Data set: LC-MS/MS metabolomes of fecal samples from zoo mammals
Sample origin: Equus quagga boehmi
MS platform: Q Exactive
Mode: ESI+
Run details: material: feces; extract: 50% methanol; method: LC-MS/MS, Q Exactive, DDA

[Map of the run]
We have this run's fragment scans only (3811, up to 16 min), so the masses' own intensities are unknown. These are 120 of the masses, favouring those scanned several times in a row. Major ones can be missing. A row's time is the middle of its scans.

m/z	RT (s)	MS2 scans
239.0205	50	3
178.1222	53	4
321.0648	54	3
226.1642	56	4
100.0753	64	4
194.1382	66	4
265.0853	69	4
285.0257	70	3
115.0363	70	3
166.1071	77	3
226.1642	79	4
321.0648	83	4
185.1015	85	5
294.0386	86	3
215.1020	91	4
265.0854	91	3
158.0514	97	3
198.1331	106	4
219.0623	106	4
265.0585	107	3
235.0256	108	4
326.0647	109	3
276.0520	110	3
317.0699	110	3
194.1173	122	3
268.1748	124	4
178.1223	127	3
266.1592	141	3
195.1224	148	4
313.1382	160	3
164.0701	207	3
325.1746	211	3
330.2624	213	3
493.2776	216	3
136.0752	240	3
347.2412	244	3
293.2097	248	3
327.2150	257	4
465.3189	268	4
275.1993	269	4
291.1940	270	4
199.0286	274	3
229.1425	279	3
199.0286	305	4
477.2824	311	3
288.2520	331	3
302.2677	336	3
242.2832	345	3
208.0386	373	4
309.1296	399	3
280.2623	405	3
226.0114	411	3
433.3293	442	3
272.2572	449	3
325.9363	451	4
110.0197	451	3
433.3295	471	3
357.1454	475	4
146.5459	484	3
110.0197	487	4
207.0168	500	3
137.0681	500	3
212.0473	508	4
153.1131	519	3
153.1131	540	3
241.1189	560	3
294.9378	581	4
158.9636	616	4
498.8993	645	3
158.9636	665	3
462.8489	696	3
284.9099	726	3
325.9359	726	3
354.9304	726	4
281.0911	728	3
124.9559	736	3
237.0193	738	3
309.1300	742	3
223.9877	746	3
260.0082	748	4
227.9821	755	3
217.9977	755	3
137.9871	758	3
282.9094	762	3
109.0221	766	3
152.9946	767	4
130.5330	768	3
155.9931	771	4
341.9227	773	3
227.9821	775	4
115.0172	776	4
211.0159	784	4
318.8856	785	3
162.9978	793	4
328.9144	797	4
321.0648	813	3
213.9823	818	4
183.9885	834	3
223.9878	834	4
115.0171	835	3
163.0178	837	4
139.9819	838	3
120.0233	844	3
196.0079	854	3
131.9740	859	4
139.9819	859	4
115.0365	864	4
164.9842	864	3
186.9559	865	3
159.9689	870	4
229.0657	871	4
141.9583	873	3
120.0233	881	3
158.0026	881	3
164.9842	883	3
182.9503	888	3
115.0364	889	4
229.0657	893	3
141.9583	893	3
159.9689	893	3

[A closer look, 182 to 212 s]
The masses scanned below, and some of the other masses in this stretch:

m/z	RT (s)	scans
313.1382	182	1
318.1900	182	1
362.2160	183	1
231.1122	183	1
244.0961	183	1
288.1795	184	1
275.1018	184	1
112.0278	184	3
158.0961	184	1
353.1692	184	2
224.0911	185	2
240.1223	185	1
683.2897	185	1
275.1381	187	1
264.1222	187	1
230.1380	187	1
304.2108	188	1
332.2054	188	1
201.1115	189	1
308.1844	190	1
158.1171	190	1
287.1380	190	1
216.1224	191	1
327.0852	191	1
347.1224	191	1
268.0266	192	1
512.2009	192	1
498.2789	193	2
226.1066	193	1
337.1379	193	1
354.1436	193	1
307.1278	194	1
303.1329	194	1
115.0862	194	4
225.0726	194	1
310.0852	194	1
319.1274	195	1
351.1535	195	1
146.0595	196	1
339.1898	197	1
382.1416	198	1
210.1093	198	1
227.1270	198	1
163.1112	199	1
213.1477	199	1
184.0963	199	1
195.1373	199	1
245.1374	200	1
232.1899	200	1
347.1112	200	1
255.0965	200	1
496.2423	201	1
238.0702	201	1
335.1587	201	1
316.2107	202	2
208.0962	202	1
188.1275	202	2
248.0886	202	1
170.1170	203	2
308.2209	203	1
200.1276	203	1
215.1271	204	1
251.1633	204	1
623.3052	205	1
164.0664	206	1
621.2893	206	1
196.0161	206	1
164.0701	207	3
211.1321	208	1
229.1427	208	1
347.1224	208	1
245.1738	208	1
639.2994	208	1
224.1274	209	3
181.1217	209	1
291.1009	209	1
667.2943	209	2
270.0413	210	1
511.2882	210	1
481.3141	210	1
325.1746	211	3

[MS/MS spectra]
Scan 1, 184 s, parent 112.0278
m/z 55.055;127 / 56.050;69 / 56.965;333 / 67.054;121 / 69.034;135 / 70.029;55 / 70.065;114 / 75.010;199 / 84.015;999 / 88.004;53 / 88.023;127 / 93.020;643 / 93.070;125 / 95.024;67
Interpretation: Fragments with one fitting formula: 95.024 C4H3N2O+, 70.029 C3H4NO+.

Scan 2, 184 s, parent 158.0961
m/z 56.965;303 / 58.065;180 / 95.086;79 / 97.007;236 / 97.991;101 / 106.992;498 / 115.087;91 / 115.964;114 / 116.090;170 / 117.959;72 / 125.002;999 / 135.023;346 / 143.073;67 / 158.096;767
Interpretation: Composition C11H12N+; not identified further. Possibly formed in the source. Some main peaks are unassigned, so the spectrum may be mixed.

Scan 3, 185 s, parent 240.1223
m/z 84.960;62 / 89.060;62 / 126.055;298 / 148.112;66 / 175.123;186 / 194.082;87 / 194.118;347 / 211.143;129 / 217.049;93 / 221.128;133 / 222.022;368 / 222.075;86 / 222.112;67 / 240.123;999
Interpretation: Likely formula C12H17NO4 ([M+H]+, ion C12H18NO4+).
Annotated peaks:
m/z 89.060 C4H9O2+
m/z 126.055 C6H8NO2+
m/z 148.112 C10H14N+ (C2H4O4 lost)
m/z 194.082 C10H12NO3+ (C2H6O lost)
m/z 194.118 C11H16NO2+ (CH2O2 lost)
m/z 222.112 C12H16NO3+ (H2O lost)
m/z 240.123 C12H18NO4+ precursor

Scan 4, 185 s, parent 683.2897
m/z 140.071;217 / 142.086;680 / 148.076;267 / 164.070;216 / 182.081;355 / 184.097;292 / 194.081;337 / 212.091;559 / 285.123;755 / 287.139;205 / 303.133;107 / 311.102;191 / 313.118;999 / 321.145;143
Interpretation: Candidate ion formulas, none certain: C34H43N4O11+, score 0.12. Fragments with one fitting formula: 142.086 C7H12NO2+, 140.071 C7H10NO2+.

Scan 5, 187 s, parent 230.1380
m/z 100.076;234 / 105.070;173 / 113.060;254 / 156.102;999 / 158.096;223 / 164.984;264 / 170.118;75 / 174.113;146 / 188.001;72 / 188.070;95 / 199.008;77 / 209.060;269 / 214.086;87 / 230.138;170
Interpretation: Likely formula C11H19NO4 ([M+H]+, ion C11H20NO4+).
Annotated peaks:
m/z 100.076 C5H10NO+
m/z 105.070 C8H9+
m/z 113.060 C6H9O2+
m/z 156.102 C8H14NO2+ (C3H6O2 lost)
m/z 158.096 C11H12N+
m/z 170.118 C9H16NO2+ (C2H4O2 lost)
m/z 174.113 C8H16NO3+ (C3H4O lost)
m/z 230.138 C11H20NO4+ precursor

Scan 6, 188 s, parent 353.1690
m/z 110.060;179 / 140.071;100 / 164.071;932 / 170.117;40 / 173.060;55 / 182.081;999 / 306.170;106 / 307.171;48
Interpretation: Ion formula probably C17H25N2O6+. This scan alone may not settle the call.
Annotated peaks:
m/z 110.060 C6H8NO+
m/z 140.071 C7H10NO2+
m/z 164.071 C9H10NO2+
m/z 173.060 C11H9O2+
m/z 182.081 C9H12NO3+

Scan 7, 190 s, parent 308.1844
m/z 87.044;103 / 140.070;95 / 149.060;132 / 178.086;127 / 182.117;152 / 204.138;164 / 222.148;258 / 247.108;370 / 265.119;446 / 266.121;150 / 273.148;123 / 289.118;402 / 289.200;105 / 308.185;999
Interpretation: Ion formula probably C17H26NO4+.

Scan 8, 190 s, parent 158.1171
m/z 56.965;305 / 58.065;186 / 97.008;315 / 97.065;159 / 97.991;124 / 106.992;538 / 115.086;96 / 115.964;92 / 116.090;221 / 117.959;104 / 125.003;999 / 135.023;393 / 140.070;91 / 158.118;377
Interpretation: Composition C8H16NO2+; not identified further. This scan alone may not settle the call. Some main peaks are unassigned, so the spectrum may be mixed.

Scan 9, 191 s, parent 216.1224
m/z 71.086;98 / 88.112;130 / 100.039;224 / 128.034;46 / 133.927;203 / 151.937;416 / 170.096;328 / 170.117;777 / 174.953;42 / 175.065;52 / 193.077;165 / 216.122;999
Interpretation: Likely formula C10H17NO4 ([M+H]+, ion C10H18NO4+). Likely class: Carboxylic acids and derivatives.
Annotated peaks:
m/z 71.086 C5H11+
m/z 88.112 C5H14N+
m/z 100.039 C4H6NO2+
m/z 128.034 C5H6NO3+ (C5H12O lost)
m/z 170.117 C9H16NO2+ (CH2O2 lost)
m/z 216.122 C10H18NO4+ precursor

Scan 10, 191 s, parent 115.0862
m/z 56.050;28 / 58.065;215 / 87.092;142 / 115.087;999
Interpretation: Tentatively 1,3-Dimethyl-2-imidazolidinone, CN1CCN(C)C1=O (C5H10N2O, [M+H]+).
Ranked candidates for C5H10N2O [M+H]+:
1,3-Dimethyl-2-imidazolidinone, CN1CCN(C)C1=O 68%
1-methylpiperazin-2-one, CN1CCNCC1=O 7%
not listed 25%
Annotated peaks:
m/z 56.050 C3H6N+ (C2H5NO lost)
m/z 58.065 C3H8N+ (C2H3NO lost)
m/z 87.092 C4H11N2+ (CO lost)
m/z 115.087 C5H11N2O+ precursor

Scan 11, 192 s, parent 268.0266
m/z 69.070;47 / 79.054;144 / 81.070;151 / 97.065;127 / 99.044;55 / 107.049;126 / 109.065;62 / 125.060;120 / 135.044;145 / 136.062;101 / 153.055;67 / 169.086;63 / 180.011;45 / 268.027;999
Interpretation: Candidate ion formulas, none certain: C11H10NO5S+, score 0.72. The first would be C11H9NO5S as [M+H]+. Assuming C11H10NO5S+: assigned product ions: 180.011 C8H6NO2S+, 153.055 C8H9O3+, 135.044 C8H7O2+, 107.049 C7H7O+, 99.044 C5H7O2+, 79.054 C6H7+.

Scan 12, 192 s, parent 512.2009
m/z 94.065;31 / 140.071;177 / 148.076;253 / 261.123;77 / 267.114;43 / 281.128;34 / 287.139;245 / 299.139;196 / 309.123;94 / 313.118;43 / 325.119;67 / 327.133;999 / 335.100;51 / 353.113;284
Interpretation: Ion formula probably C26H30N3O8+.
Annotated peaks:
m/z 140.071 C7H10NO2+
m/z 148.076 C9H10NO+
m/z 261.123 C14H17N2O3+
m/z 267.114 C16H15N2O2+
m/z 287.139 C16H19N2O3+
m/z 299.139 C17H19N2O3+
m/z 309.123 C18H17N2O3+
m/z 313.118 C17H17N2O4+
m/z 325.119 C18H17N2O4+
m/z 327.133 C18H19N2O4+
m/z 353.113 C19H17N2O5+

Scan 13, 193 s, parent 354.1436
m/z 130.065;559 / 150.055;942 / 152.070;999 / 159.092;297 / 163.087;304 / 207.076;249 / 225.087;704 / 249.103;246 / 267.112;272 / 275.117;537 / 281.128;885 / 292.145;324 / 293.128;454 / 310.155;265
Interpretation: Tentatively Cc1ncc(CO)c(C2NC(C(=O)O)Cc3c2[nH]c2ccccc32)c1O (C19H19N3O4, [M+H]+).
Ranked candidates for C19H19N3O4 [M+H]+:
Cc1ncc(CO)c(C2NC(C(=O)O)Cc3c2[nH]c2ccccc32)c1O 51%
not listed 49%
Annotated peaks:
m/z 130.065 C9H8N+
m/z 150.055 C8H8NO2+
m/z 152.070 C8H10NO2+
m/z 159.092 C10H11N2+
m/z 163.087 C9H11N2O+
m/z 207.076 C10H11N2O3+
m/z 225.087 C10H13N2O4+
m/z 249.103 C16H13N2O+
m/z 267.112 C16H15N2O2+ (C3H5NO2 lost)
m/z 275.117 C18H15N2O+ (CH5NO3 lost)
m/z 281.128 C17H17N2O2+ (C2H3NO2 lost)
m/z 292.145 C18H18N3O+ (CH2O3 lost)
m/z 293.128 C18H17N2O2+ (CH3NO2 lost)
m/z 310.155 C18H20N3O2+ (CO2 lost)

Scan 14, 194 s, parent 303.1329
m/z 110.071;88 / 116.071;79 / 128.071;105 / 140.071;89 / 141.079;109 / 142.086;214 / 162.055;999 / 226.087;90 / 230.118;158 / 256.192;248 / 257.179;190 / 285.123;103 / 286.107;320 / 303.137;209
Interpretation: Likely formula C16H18N2O4 ([M+H]+, ion C16H19N2O4+). This scan alone may not settle the call.
Ranked candidates for C16H18N2O4 [M+H]+:
O=C(O)CCCC1NC(C(=O)O)Cc2c1[nH]c1ccccc21 (in silico) 12%
O=C(O)CCCC1(C(=O)O)NCCc2c1[nH]c1ccccc21 4%
not listed 84%
Annotated peaks:
m/z 116.071 C5H10NO2+
m/z 128.071 C6H10NO2+
m/z 140.071 C7H10NO2+
m/z 142.086 C7H12NO2+
m/z 162.055 C9H8NO2+
m/z 226.087 C14H12NO2+ (C2H7NO2 lost)
m/z 230.118 C14H16NO2+ (C2H3NO2 lost)
m/z 285.123 C16H17N2O3+ (H2O lost)
m/z 286.107 C16H16NO4+ (NH3 lost)
m/z 303.137 C16H19N2O4+ precursor

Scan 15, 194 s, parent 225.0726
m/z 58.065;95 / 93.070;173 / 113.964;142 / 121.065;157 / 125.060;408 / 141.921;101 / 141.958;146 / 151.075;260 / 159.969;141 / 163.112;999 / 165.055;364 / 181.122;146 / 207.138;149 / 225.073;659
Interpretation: Composition C9H14NaO5+; not identified further. This ion alone may not settle the call.

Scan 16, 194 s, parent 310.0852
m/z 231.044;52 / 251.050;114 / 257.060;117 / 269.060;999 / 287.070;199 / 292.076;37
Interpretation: Candidate ion formulas, none certain: C21H12NO2+, score 0.81. The first would be C21H11NO2 as [M+H]+.

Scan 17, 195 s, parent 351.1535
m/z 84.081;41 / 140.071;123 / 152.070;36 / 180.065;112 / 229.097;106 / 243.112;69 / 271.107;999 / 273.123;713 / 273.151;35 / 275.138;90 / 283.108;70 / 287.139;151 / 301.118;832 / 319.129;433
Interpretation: Likely formula C17H22N2O6 ([M+H]+, ion C17H23N2O6+).
Annotated peaks:
m/z 84.081 C5H10N+
m/z 140.071 C7H10NO2+
m/z 180.065 C9H10NO3+
m/z 229.097 C13H13N2O2+
m/z 243.112 C14H15N2O2+
m/z 271.107 C15H15N2O3+
m/z 273.123 C15H17N2O3+ (C2H6O3 lost)
m/z 275.138 C15H19N2O3+ (C2H4O3 lost)
m/z 283.108 C16H15N2O3+
m/z 287.139 C16H19N2O3+ (CH2O2 + H2O lost)
m/z 301.118 C16H17N2O4+
m/z 319.129 C16H19N2O5+ (CH4O lost)

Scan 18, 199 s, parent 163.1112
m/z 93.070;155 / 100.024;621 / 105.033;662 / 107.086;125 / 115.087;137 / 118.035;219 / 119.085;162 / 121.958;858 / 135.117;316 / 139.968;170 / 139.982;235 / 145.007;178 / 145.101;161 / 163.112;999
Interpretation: Composition C11H15O+; not identified further. Possibly formed in the source.

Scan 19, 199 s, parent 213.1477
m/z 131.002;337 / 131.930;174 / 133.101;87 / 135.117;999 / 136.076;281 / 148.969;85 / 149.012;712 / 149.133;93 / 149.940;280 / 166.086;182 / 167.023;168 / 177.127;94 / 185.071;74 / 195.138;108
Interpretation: Likely formula C12H20O3 ([M+H]+, ion C12H21O3+). Some main peaks are unassigned, so the spectrum may be mixed.

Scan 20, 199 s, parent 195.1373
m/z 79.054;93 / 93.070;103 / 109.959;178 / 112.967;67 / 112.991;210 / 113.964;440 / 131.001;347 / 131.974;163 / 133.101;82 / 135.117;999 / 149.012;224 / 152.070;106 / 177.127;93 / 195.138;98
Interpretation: Appears at about the same time as scan 19, and together they fit one molecule, C12H20O3, as [M+H]+ there and [M+H-H2O]+ here. The ion is then C12H19O2+.

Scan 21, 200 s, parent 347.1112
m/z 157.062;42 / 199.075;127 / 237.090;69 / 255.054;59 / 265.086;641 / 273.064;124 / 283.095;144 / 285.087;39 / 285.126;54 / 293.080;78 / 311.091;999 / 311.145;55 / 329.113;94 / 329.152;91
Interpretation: Likely formula C18H18O7 ([M+H]+, ion C18H19O7+).
Ranked candidates for C18H18O7 [M+H]+:
Icacenone, O=C1CC2C(CC3OC(=O)C4C3C23COC4(O)C(O)C3)c2occc21 10%
O=C1OCC(C(O)c2ccc(O)c(O)c2)C1Cc1ccc(O)c(O)c1 6%
O=C(O)CCCC1=C(CCCC(=O)O)C(=O)c2c(O)cccc2C1=O 3%
not listed 81%
Annotated peaks:
m/z 199.075 C13H11O2+
m/z 237.090 C16H13O2+
m/z 265.086 C17H13O3+
m/z 283.095 C17H15O4+ (CH2O2 + H2O lost)
m/z 293.080 C18H13O4+ (3 H2O lost)
m/z 311.091 C18H15O5+ (2 H2O lost)

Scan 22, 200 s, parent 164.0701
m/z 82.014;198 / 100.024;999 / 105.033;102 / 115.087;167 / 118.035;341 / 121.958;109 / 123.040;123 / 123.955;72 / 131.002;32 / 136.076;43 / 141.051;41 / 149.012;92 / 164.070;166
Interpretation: Ion formula probably C9H10NO2+. This ion alone may not settle the call. Some main peaks are unassigned, so the spectrum may be mixed.

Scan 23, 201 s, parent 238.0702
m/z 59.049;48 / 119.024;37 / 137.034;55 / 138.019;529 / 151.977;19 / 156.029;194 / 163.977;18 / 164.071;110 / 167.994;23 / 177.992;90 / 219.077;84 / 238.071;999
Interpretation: Likely formula C11H11NO5 ([M+H]+, ion C11H12NO5+). This scan alone may not settle the call.
Annotated peaks:
m/z 59.049 C3H7O+
m/z 138.019 C6H4NO3+
m/z 156.029 C6H6NO4+ (C5H6O lost)
m/z 164.071 C9H10NO2+ (C2H2O3 lost)
m/z 238.071 C11H12NO5+ precursor

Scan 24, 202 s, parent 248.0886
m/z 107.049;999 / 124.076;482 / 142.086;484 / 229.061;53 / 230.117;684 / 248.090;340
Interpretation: Ion formula probably C11H15NNaO4+. This scan alone may not settle the call.
Ranked candidates for C11H15NO4 [M+Na]+:
3-hydroxy-2-[(4-methoxyphenyl)methylamino]propanoic acid, COc1ccc(CNC(CO)C(=O)O)cc1 13%
COC(=O)C(C)(N)Cc1ccc(O)c(O)c1 4%
not listed 83%
Annotated peaks:
m/z 107.049 C7H7O+
m/z 124.076 C7H10NO+
m/z 142.086 C7H12NO2+
m/z 248.090 C11H15NNaO4+ precursor

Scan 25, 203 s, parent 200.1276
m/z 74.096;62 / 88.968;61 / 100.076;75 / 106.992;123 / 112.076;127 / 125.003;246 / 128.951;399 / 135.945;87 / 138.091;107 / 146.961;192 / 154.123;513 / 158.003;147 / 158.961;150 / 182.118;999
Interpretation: Likely formula C10H17NO3 ([M+H]+, ion C10H18NO3+).
Ranked candidates for C10H17NO3 [M+H]+:
5-(2-oxopiperidin-1-yl)pentanoic acid, O=C(O)CCCCN1CCCCC1=O 43%
not listed 57%
Annotated peaks:
m/z 74.096 C4H12N+
m/z 100.076 C5H10NO+
m/z 112.076 C6H10NO+ (C4H8O2 lost)
m/z 138.091 C8H12NO+ (C2H6O2 lost)
m/z 154.123 C9H16NO+ (CH2O2 lost)
m/z 182.118 C10H16NO2+ (H2O lost)

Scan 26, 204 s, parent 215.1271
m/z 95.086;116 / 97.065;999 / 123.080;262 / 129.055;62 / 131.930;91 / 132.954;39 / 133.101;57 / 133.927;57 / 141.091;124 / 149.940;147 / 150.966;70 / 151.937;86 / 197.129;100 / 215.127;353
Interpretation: Likely formula C11H18O4 ([M+H]+, ion C11H19O4+).
Annotated peaks:
m/z 95.086 C7H11+
m/z 97.065 C6H9O+
m/z 123.080 C8H11O+ (C3H8O3 lost)
m/z 129.055 C6H9O3+ (C5H10O lost)
m/z 133.101 C10H13+
m/z 141.091 C8H13O2+ (C3H6O2 lost)
m/z 215.127 C11H19O4+ precursor

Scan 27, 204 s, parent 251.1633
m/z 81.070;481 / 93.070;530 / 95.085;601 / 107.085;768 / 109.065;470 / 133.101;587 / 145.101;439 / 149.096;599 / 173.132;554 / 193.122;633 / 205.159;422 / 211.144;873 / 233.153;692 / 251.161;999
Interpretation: Precursor loses H2O to 233.153, CH2O2 to 205.159. Fragments with one fitting formula: 173.132 C13H17+, 149.096 C10H13O+, 145.101 C11H13+, 133.101 C10H13+, 109.065 C7H9O+, 107.085 C8H11+, 95.085 C7H11+, 93.070 C7H9+, 81.070 C6H9+.

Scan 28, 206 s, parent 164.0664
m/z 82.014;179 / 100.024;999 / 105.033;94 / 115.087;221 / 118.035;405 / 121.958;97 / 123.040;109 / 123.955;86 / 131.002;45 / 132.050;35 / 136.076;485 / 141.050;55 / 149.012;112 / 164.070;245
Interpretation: Not annotated.

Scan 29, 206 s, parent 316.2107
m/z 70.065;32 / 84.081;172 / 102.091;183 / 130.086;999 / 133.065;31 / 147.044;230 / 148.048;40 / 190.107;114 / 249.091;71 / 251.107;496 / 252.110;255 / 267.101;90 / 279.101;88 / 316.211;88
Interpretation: Likely formula C16H29NO5 ([M+H]+, ion C16H30NO5+). Likely class: Carboxylic acids and derivatives.
Annotated peaks:
m/z 84.081 C5H10N+
m/z 102.091 C5H12NO+
m/z 130.086 C6H12NO2+
m/z 147.044 C9H7O2+
m/z 190.107 C8H16NO4+
m/z 316.211 C16H30NO5+ precursor

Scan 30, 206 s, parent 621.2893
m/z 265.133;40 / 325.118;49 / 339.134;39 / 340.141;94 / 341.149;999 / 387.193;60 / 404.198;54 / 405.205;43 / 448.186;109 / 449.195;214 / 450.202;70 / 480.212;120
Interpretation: Likely formula C33H40N4O8 ([M+H]+, ion C33H41N4O8+).
Annotated peaks:
m/z 265.133 C17H17N2O+
m/z 325.118 C18H17N2O4+
m/z 341.149 C19H21N2O4+
m/z 387.193 C21H27N2O5+
m/z 404.198 C24H26N3O3+
m/z 448.186 C25H26N3O5+
m/z 449.195 C27H29O6+
m/z 450.202 C25H28N3O5+
m/z 480.212 C26H30N3O6+

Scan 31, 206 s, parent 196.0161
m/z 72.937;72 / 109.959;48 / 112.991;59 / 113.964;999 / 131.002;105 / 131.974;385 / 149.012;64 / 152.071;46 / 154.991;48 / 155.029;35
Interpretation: Probably not a sample metabolite as such: iron adduct ion, FeC6H10N3O+.

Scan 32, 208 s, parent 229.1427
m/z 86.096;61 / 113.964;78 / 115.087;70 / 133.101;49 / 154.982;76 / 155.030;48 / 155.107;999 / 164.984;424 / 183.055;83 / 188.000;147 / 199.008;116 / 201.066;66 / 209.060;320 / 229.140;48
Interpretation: Composition C12H21O4+; not identified further. This ion alone may not settle the call.

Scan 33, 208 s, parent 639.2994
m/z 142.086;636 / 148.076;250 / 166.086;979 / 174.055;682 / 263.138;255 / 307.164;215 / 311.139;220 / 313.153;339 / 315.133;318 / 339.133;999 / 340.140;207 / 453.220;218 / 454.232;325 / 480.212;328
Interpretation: Likely formula C33H42N4O9 ([M+H]+, ion C33H43N4O9+).
Annotated peaks:
m/z 142.086 C7H12NO2+
m/z 148.076 C9H10NO+
m/z 166.086 C9H12NO2+
m/z 174.055 C10H8NO2+
m/z 307.164 C16H23N2O4+
m/z 311.139 C18H19N2O3+
m/z 315.133 C17H19N2O4+
m/z 339.133 C19H19N2O4+
m/z 340.140 C16H22NO7+
m/z 454.232 C25H32N3O5+
m/z 480.212 C26H30N3O6+

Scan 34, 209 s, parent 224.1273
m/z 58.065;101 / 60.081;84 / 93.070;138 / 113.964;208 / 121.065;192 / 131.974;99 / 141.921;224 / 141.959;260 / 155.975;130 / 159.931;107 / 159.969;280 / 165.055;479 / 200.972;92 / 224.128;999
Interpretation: Composition C12H18NO3+; not identified further. This scan alone may not settle the call.

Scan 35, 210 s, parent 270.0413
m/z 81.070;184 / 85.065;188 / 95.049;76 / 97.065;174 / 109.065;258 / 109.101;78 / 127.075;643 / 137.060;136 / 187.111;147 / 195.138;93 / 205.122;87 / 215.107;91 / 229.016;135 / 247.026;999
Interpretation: Fragments with one fitting formula: 127.075 C7H11O2+, 109.065 C7H9O+, 97.065 C6H9O+, 95.049 C6H7O+, 85.065 C5H9O+, 81.070 C6H9+.

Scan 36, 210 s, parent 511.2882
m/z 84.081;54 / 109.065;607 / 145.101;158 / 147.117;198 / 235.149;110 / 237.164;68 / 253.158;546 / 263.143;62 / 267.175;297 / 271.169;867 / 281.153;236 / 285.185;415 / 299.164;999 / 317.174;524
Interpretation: Ion formula probably C27H43O9+. This ion alone may not settle the call.
Annotated peaks:
m/z 109.065 C7H9O+
m/z 145.101 C11H13+
m/z 147.117 C11H15+
m/z 235.149 C18H19+
m/z 237.164 C18H21+
m/z 253.158 C18H21O+
m/z 263.143 C19H19O+
m/z 267.175 C19H23O+
m/z 271.169 C18H23O2+
m/z 281.153 C19H21O2+
m/z 285.185 C19H25O2+
m/z 317.174 C19H25O4+

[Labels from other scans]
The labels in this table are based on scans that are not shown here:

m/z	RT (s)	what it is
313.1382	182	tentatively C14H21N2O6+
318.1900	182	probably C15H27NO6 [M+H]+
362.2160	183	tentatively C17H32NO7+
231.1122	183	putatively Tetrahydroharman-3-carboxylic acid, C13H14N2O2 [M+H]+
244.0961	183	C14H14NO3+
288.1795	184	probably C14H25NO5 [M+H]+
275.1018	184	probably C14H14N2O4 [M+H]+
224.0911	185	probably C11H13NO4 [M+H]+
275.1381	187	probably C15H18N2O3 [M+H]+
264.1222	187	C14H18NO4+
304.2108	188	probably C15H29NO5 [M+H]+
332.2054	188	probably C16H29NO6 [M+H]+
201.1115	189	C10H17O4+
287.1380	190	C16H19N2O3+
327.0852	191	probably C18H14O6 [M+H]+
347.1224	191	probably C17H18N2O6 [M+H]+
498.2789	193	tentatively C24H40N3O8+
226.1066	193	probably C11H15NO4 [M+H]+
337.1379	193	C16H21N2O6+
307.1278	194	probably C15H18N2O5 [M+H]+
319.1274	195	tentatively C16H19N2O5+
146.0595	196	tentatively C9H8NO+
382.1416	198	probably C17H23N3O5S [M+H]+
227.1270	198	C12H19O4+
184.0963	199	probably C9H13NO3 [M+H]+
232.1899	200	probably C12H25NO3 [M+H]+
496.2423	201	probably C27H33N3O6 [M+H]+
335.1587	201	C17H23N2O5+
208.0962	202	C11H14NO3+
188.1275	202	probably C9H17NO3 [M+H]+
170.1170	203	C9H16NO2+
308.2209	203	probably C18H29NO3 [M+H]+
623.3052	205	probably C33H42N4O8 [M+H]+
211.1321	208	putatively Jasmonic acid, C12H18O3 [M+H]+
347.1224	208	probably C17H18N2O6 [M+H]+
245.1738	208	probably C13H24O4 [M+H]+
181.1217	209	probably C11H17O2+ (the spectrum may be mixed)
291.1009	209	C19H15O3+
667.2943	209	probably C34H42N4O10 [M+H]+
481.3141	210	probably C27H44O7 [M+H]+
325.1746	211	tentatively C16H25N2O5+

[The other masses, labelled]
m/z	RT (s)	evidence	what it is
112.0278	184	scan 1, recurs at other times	unknown (perhaps background, or a peak's tail)
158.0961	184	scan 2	probably C11H12N+ (the spectrum may be mixed)
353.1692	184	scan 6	tentatively C17H25N2O6+
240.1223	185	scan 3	probably C12H17NO4 [M+H]+
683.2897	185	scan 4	unknown
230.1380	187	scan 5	probably C11H19NO4 [M+H]+
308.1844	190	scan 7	tentatively C17H26NO4+
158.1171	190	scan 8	probably C8H16NO2+ (the spectrum may be mixed)
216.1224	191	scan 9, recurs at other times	probably C10H17NO4 [M+H]+ (perhaps background, or a peak's tail)
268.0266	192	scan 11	unknown
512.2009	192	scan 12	tentatively C26H30N3O8+
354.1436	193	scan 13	tentatively Cc1ncc(CO)c(C2NC(C(=O)O)Cc3c2[nH]c2ccccc32)c1O, C19H19N3O4 [M+H]+
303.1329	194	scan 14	probably C16H18N2O4 [M+H]+
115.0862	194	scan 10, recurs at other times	tentatively 1,3-Dimethyl-2-imidazolidinone, C5H10N2O [M+H]+ (perhaps background, or a peak's tail)
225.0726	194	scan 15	probably C9H14NaO5+
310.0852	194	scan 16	unknown
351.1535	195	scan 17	probably C17H22N2O6 [M+H]+
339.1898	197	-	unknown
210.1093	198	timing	probably [M+Na]+ of the molecule that gives 188.1275 (C9H17NO3)
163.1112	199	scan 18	probably C11H15O+
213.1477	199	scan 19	probably C12H20O3 [M+H]+ (the spectrum may be mixed)
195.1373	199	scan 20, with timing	probably [M+H-H2O]+ of the molecule that gives 213.1477 (C12H20O3)
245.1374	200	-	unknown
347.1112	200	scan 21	probably C18H18O7 [M+H]+
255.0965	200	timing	probably [M+NH4]+ of the molecule that gives 238.0702 (C11H11NO5)
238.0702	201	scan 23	probably C11H11NO5 [M+H]+
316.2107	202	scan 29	probably C16H29NO5 [M+H]+
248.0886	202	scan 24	tentatively C11H15NNaO4+
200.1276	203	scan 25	probably C10H17NO3 [M+H]+
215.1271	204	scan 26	probably C11H18O4 [M+H]+
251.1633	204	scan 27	unknown
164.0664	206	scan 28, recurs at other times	unknown (perhaps background, or a peak's tail)
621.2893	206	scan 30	probably C33H40N4O8 [M+H]+
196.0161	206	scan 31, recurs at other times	probably an iron adduct ion (perhaps background, or a peak's tail)
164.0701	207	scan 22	tentatively C9H10NO2+ (the spectrum may be mixed)
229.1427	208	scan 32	probably C12H21O4+
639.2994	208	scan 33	probably C33H42N4O9 [M+H]+
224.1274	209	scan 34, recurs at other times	probably C12H18NO3+ (perhaps background, or a peak's tail)
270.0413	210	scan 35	unknown
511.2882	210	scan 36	tentatively C27H43O9+

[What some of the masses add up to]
- At 199 s, 2 masses probably come from one molecule, C12H20O3: 213.1477 [M+H]+ and 195.1373 [M+H-H2O]+.
- At 201 s, 2 masses probably come from one molecule, C11H11NO5: 238.0702 [M+H]+ and 255.0965 [M+NH4]+.
- At 202 s, 2 masses probably come from one molecule, C9H17NO3: 188.1275 [M+H]+ and 210.1093 [M+Na]+.